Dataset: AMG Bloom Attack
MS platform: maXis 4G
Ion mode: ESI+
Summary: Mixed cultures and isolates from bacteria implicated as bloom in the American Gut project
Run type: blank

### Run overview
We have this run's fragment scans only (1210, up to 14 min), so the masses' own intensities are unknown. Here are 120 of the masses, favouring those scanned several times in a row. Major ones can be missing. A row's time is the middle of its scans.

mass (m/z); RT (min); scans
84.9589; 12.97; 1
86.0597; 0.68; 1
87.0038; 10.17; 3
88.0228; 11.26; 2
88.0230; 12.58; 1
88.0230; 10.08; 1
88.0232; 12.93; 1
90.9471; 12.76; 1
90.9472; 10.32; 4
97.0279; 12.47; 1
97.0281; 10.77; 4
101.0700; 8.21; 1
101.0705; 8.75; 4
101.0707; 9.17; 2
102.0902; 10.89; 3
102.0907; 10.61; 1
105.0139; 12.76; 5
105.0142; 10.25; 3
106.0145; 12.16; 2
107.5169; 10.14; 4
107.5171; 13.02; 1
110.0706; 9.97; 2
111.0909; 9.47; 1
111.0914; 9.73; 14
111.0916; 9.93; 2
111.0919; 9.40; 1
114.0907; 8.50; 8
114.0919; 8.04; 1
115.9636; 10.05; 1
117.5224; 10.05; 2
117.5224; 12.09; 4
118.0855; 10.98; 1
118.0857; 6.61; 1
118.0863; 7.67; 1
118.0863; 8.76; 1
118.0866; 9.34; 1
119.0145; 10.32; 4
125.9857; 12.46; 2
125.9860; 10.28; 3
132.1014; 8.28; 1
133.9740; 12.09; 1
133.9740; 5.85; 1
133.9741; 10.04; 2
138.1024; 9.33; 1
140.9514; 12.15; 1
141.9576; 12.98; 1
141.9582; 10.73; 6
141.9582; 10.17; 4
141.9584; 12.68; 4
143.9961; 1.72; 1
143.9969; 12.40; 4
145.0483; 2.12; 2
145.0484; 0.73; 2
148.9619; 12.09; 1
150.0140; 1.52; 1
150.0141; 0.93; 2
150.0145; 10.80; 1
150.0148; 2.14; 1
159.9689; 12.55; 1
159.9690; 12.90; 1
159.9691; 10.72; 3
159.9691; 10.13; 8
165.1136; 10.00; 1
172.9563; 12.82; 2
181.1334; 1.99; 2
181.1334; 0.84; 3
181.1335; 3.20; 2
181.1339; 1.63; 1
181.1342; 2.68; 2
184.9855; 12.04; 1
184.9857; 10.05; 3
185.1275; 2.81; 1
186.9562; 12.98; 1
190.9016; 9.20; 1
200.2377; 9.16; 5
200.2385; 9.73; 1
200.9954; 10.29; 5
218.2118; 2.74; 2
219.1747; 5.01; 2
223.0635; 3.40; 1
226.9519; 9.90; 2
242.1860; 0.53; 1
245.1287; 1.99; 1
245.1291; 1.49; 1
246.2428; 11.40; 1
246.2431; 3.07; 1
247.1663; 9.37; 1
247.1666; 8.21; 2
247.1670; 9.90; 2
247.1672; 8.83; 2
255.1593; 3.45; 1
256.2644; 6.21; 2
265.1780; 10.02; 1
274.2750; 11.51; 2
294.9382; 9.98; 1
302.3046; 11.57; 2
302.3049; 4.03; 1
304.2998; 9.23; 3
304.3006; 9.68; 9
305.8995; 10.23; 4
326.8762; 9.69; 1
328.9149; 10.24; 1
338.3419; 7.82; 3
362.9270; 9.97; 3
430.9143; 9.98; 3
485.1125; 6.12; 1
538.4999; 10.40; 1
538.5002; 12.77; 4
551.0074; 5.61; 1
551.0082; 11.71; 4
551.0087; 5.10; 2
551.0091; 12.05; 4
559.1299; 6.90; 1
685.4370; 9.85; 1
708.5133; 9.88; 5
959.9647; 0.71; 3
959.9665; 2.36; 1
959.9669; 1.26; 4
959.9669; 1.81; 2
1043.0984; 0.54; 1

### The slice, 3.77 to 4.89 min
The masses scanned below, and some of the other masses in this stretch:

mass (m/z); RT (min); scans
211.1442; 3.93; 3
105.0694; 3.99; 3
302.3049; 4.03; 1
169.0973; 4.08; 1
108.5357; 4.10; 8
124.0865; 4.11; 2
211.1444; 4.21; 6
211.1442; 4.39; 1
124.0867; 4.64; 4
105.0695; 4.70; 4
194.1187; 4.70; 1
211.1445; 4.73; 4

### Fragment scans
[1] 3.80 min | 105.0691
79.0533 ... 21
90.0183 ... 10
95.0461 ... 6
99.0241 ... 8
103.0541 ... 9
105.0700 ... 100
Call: Ion formula probably C8H9+.

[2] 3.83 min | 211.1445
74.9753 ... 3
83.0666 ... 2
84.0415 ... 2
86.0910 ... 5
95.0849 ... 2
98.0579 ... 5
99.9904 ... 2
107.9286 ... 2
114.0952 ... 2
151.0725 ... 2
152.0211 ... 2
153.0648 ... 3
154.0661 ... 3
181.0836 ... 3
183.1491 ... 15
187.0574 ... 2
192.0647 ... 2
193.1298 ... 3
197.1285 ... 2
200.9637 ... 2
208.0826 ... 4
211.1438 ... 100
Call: Ion formula probably C11H19N2O2+.

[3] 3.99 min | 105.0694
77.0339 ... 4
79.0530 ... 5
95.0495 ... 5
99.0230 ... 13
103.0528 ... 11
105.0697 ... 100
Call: Ion formula probably C8H9+.

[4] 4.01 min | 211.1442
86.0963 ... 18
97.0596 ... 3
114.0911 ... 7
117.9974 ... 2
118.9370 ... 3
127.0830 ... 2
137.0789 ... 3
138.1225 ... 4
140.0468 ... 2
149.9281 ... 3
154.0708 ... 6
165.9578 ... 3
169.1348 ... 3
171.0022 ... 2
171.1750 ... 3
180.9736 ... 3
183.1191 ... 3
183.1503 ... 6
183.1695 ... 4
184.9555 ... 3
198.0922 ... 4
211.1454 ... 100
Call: [M+H]+ of C11H18N2O2; a weak lead is Cyclo(proline-leucine), CC(C)CC1NC(=O)C2CCCN2C1=O or something close to it.

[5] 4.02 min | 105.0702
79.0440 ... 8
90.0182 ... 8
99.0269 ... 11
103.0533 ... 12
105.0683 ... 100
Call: Ion formula probably C8H9+.

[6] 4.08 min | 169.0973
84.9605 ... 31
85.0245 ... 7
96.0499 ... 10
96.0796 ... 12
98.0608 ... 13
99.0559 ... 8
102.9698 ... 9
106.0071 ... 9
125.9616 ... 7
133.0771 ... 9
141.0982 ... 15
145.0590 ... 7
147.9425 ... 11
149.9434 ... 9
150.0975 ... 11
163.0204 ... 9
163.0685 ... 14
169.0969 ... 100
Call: Ion formula probably C8H13N2O2+. This scan alone may not settle the call.

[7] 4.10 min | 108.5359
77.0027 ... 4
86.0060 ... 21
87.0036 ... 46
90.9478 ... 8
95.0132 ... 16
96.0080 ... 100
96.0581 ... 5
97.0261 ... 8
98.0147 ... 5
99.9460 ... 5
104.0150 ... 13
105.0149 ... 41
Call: Formula: undetermined. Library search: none.

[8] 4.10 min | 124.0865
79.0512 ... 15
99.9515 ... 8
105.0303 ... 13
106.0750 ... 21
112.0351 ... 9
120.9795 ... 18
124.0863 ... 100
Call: Ion formula C6H10N3+; adduct and structure open. This scan alone may not settle the call.

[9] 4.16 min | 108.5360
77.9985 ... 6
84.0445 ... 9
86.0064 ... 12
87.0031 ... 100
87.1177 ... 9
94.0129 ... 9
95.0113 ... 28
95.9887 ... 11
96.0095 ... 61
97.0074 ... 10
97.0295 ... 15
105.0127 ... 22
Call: Formula: undetermined. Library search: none.

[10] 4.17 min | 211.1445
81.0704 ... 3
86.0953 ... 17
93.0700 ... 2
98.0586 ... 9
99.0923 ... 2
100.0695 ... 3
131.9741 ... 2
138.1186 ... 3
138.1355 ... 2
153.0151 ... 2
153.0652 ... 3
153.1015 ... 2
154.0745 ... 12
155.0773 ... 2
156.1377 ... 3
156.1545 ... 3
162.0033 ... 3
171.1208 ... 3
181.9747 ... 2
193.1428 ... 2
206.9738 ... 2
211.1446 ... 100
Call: Ion formula probably C11H19N2O2+. Confidence 0.66.
Peak formulas, by exact mass: 81.0704 C6H9+; 86.0953 C5H12N+; 93.0700 C7H9+; 98.0586 C5H8NO+; 99.0923 C5H11N2+; 153.0652 C7H9N2O2+ (C4H10 lost); 153.1015 C8H13N2O+ (C3H6O lost); 156.1377 C9H18NO+ (C2HNO lost); 211.1446 C11H19N2O2+ precursor

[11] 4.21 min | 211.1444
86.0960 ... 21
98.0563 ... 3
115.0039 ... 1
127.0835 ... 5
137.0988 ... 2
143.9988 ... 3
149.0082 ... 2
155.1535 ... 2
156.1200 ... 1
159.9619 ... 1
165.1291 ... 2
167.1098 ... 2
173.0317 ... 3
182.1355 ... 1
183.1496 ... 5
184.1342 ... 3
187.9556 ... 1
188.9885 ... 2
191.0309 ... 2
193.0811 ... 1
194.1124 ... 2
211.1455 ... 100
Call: C11H19N2O2+; most likely C11H18N2O2 as [M+H]+. No structure assigned. Confidence 0.71.
Peak formulas, by exact mass: 86.0960 C5H12N+; 155.1535 C9H19N2+ (C2O2 lost); 183.1496 C10H19N2O+ (CO lost); 184.1342 C10H18NO2+ (HCN lost); 211.1455 C11H19N2O2+ precursor
Chance of each structure for C11H18N2O2 [M+H]+: Cyclo(proline-leucine), CC(C)CC1NC(=O)C2CCCN2C1=O 0.07; CCCCC1NC(=O)C2CCCN2C1=O 0.05; not listed 0.88

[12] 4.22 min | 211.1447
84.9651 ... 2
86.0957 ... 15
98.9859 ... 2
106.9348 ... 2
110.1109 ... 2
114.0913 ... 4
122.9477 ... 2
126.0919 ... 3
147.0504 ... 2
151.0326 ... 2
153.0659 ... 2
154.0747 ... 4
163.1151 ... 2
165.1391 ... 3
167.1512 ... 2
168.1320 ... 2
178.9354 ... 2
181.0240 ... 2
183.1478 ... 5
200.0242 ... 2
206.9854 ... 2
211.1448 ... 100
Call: Ion formula probably C11H19N2O2+. Confidence 0.85. Class: Carboxylic acids and derivatives.
Peak formulas, by exact mass: 86.0957 C5H12N+; 114.0913 C6H12NO+ (C5H7NO lost); 126.0919 C7H12NO+ (C4H7NO lost); 153.0659 C7H9N2O2+ (C4H10 lost); 165.1391 C10H17N2+ (CH2O2 lost); 183.1478 C10H19N2O+ (CO lost); 211.1448 C11H19N2O2+ precursor
Chance of each structure for C11H18N2O2 [M+H]+: Cyclo(proline-leucine), CC(C)CC1NC(=O)C2CCCN2C1=O 0.24; CCCCC1NC(=O)C2CCCN2C1=O 0.04; not listed 0.72

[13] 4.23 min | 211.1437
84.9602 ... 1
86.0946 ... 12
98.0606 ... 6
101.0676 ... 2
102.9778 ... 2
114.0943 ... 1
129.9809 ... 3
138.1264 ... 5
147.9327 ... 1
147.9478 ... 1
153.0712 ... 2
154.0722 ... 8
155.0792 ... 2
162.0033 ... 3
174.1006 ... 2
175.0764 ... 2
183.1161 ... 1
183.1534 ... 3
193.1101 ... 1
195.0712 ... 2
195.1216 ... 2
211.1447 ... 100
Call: [M+H]+ of C11H18N2O2; a weak lead is Cyclo(proline-leucine), CC(C)CC1NC(=O)C2CCCN2C1=O or something close to it. Confidence 0.56. Class: Carboxylic acids and derivatives.
Peak formulas, by exact mass: 86.0946 C5H12N+; 98.0606 C5H8NO+; 138.1264 C9H16N+ (C2H3NO2 lost); 211.1447 C11H19N2O2+ precursor

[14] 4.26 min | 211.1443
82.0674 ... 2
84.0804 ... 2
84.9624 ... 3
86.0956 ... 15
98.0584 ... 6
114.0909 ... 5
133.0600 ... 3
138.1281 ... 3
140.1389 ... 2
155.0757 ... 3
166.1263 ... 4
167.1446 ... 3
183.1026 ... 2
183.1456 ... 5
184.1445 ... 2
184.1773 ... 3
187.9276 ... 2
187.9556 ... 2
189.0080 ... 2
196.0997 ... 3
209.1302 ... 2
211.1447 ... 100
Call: [M+H]+ of C11H18N2O2; a weak lead is Cyclo(proline-leucine), CC(C)CC1NC(=O)C2CCCN2C1=O or something close to it.

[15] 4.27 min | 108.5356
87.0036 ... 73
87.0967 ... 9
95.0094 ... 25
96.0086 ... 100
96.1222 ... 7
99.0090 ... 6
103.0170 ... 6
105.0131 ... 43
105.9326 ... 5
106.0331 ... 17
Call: Formula: undetermined. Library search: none.

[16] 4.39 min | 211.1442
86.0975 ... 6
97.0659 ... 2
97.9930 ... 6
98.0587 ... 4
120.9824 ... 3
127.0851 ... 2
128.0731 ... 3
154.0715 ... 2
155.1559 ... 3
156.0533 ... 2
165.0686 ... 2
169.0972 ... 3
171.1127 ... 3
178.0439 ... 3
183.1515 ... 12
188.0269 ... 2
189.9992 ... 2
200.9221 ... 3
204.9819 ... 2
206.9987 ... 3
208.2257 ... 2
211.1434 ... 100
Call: Ion formula probably C11H19N2O2+.

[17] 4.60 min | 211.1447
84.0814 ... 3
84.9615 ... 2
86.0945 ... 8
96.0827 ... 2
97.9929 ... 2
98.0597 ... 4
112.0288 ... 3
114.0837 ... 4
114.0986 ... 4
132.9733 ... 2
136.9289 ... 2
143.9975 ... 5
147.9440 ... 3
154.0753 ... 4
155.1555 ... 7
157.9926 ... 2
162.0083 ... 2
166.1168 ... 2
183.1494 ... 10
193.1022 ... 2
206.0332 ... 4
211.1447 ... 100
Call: Ion formula probably C11H19N2O2+.

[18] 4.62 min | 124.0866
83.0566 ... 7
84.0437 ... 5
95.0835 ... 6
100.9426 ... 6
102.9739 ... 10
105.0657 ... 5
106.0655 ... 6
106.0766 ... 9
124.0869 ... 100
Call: Ion formula probably C6H10N3+. This scan alone may not settle the call.

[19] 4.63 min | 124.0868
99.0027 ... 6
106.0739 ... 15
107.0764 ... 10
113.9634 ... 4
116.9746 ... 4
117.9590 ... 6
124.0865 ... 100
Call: Ion formula C6H10N3+; adduct and structure open. This scan alone may not settle the call.

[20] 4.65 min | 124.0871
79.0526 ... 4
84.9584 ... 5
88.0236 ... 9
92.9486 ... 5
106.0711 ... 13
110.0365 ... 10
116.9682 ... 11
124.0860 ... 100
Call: Ion formula C6H10N3+; adduct and structure open. This scan alone may not settle the call.

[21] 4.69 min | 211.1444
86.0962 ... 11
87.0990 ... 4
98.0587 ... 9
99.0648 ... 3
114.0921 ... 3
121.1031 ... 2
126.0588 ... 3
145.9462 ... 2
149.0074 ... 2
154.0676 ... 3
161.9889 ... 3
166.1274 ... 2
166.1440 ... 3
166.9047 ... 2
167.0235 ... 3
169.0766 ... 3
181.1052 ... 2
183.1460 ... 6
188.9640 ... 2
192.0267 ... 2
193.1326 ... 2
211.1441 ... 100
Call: C11H19N2O2+; most likely C11H18N2O2 as [M+H]+. No structure assigned.

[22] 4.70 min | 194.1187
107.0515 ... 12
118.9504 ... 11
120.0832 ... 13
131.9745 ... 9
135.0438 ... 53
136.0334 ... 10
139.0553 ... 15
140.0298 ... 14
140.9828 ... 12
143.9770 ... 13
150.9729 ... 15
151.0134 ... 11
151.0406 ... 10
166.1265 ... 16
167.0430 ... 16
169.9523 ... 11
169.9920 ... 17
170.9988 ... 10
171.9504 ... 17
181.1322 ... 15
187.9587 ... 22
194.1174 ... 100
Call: Ion formula probably C11H16NO2+. This scan alone may not settle the call. Some main peaks are unassigned, so the spectrum may be mixed.

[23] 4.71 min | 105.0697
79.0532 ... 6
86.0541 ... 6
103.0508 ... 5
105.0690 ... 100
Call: Ion formula probably C8H9+.

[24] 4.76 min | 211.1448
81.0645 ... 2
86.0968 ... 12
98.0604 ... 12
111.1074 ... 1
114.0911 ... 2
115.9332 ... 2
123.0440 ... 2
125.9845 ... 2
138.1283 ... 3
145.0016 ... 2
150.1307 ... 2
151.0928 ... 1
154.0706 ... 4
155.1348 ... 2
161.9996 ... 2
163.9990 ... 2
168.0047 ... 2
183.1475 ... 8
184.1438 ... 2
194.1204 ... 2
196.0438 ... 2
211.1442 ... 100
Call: [M+H]+ of C11H18N2O2; a weak lead is Cyclo(proline-leucine), CC(C)CC1NC(=O)C2CCCN2C1=O or something close to it. Confidence 0.56. Class: Carboxylic acids and derivatives.
Peak formulas, by exact mass: 86.0968 C5H12N+; 98.0604 C5H8NO+; 114.0911 C6H12NO+ (C5H7NO lost); 123.0440 C7H7O2+ (C4H12N2 lost); 138.1283 C9H16N+ (C2H3NO2 lost); 183.1475 C10H19N2O+ (CO lost); 211.1442 C11H19N2O2+ precursor

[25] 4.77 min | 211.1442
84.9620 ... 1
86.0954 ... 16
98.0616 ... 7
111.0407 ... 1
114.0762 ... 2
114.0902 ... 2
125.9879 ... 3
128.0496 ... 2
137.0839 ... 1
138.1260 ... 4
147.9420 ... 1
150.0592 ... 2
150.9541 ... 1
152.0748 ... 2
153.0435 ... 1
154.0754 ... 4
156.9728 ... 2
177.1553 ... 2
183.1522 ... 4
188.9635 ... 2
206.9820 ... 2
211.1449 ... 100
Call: Ion formula C11H19N2O2+; adduct and structure open.

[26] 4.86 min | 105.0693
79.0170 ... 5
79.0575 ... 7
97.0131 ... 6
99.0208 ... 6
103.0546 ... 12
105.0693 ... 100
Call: Ion formula C8H9+; adduct and structure open. This scan alone may not settle the call.

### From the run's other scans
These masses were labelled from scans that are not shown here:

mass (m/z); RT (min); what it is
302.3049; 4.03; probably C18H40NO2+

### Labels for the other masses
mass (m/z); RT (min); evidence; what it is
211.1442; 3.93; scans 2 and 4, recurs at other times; tentatively Cyclo(proline-leucine) or an isomer, C11H18N2O2 [M+H]+ (perhaps background, or a peak's tail)
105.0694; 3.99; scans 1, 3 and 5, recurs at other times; tentatively C8H9+ (perhaps background, or a peak's tail)
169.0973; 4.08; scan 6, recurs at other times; tentatively C8H13N2O2+ (perhaps background, or a peak's tail)
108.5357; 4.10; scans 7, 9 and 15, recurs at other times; unlabelled (perhaps background, or a peak's tail)
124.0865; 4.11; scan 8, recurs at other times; probably C6H10N3+ (perhaps background, or a peak's tail)
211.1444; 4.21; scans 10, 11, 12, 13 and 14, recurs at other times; tentatively Cyclo(proline-leucine) or an isomer, C11H18N2O2 [M+H]+ (perhaps background, or a peak's tail)
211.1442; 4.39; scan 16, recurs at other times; tentatively C11H19N2O2+ (perhaps background, or a peak's tail)
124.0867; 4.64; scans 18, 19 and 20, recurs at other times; tentatively C6H10N3+ (perhaps background, or a peak's tail)
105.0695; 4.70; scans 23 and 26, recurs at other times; tentatively C8H9+ (perhaps background, or a peak's tail)
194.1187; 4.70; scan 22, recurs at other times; tentatively C11H16NO2+ (the spectrum may be mixed) (perhaps background, or a peak's tail)
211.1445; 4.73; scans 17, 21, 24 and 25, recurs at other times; tentatively Cyclo(proline-leucine) or an isomer, C11H18N2O2 [M+H]+ (perhaps background, or a peak's tail)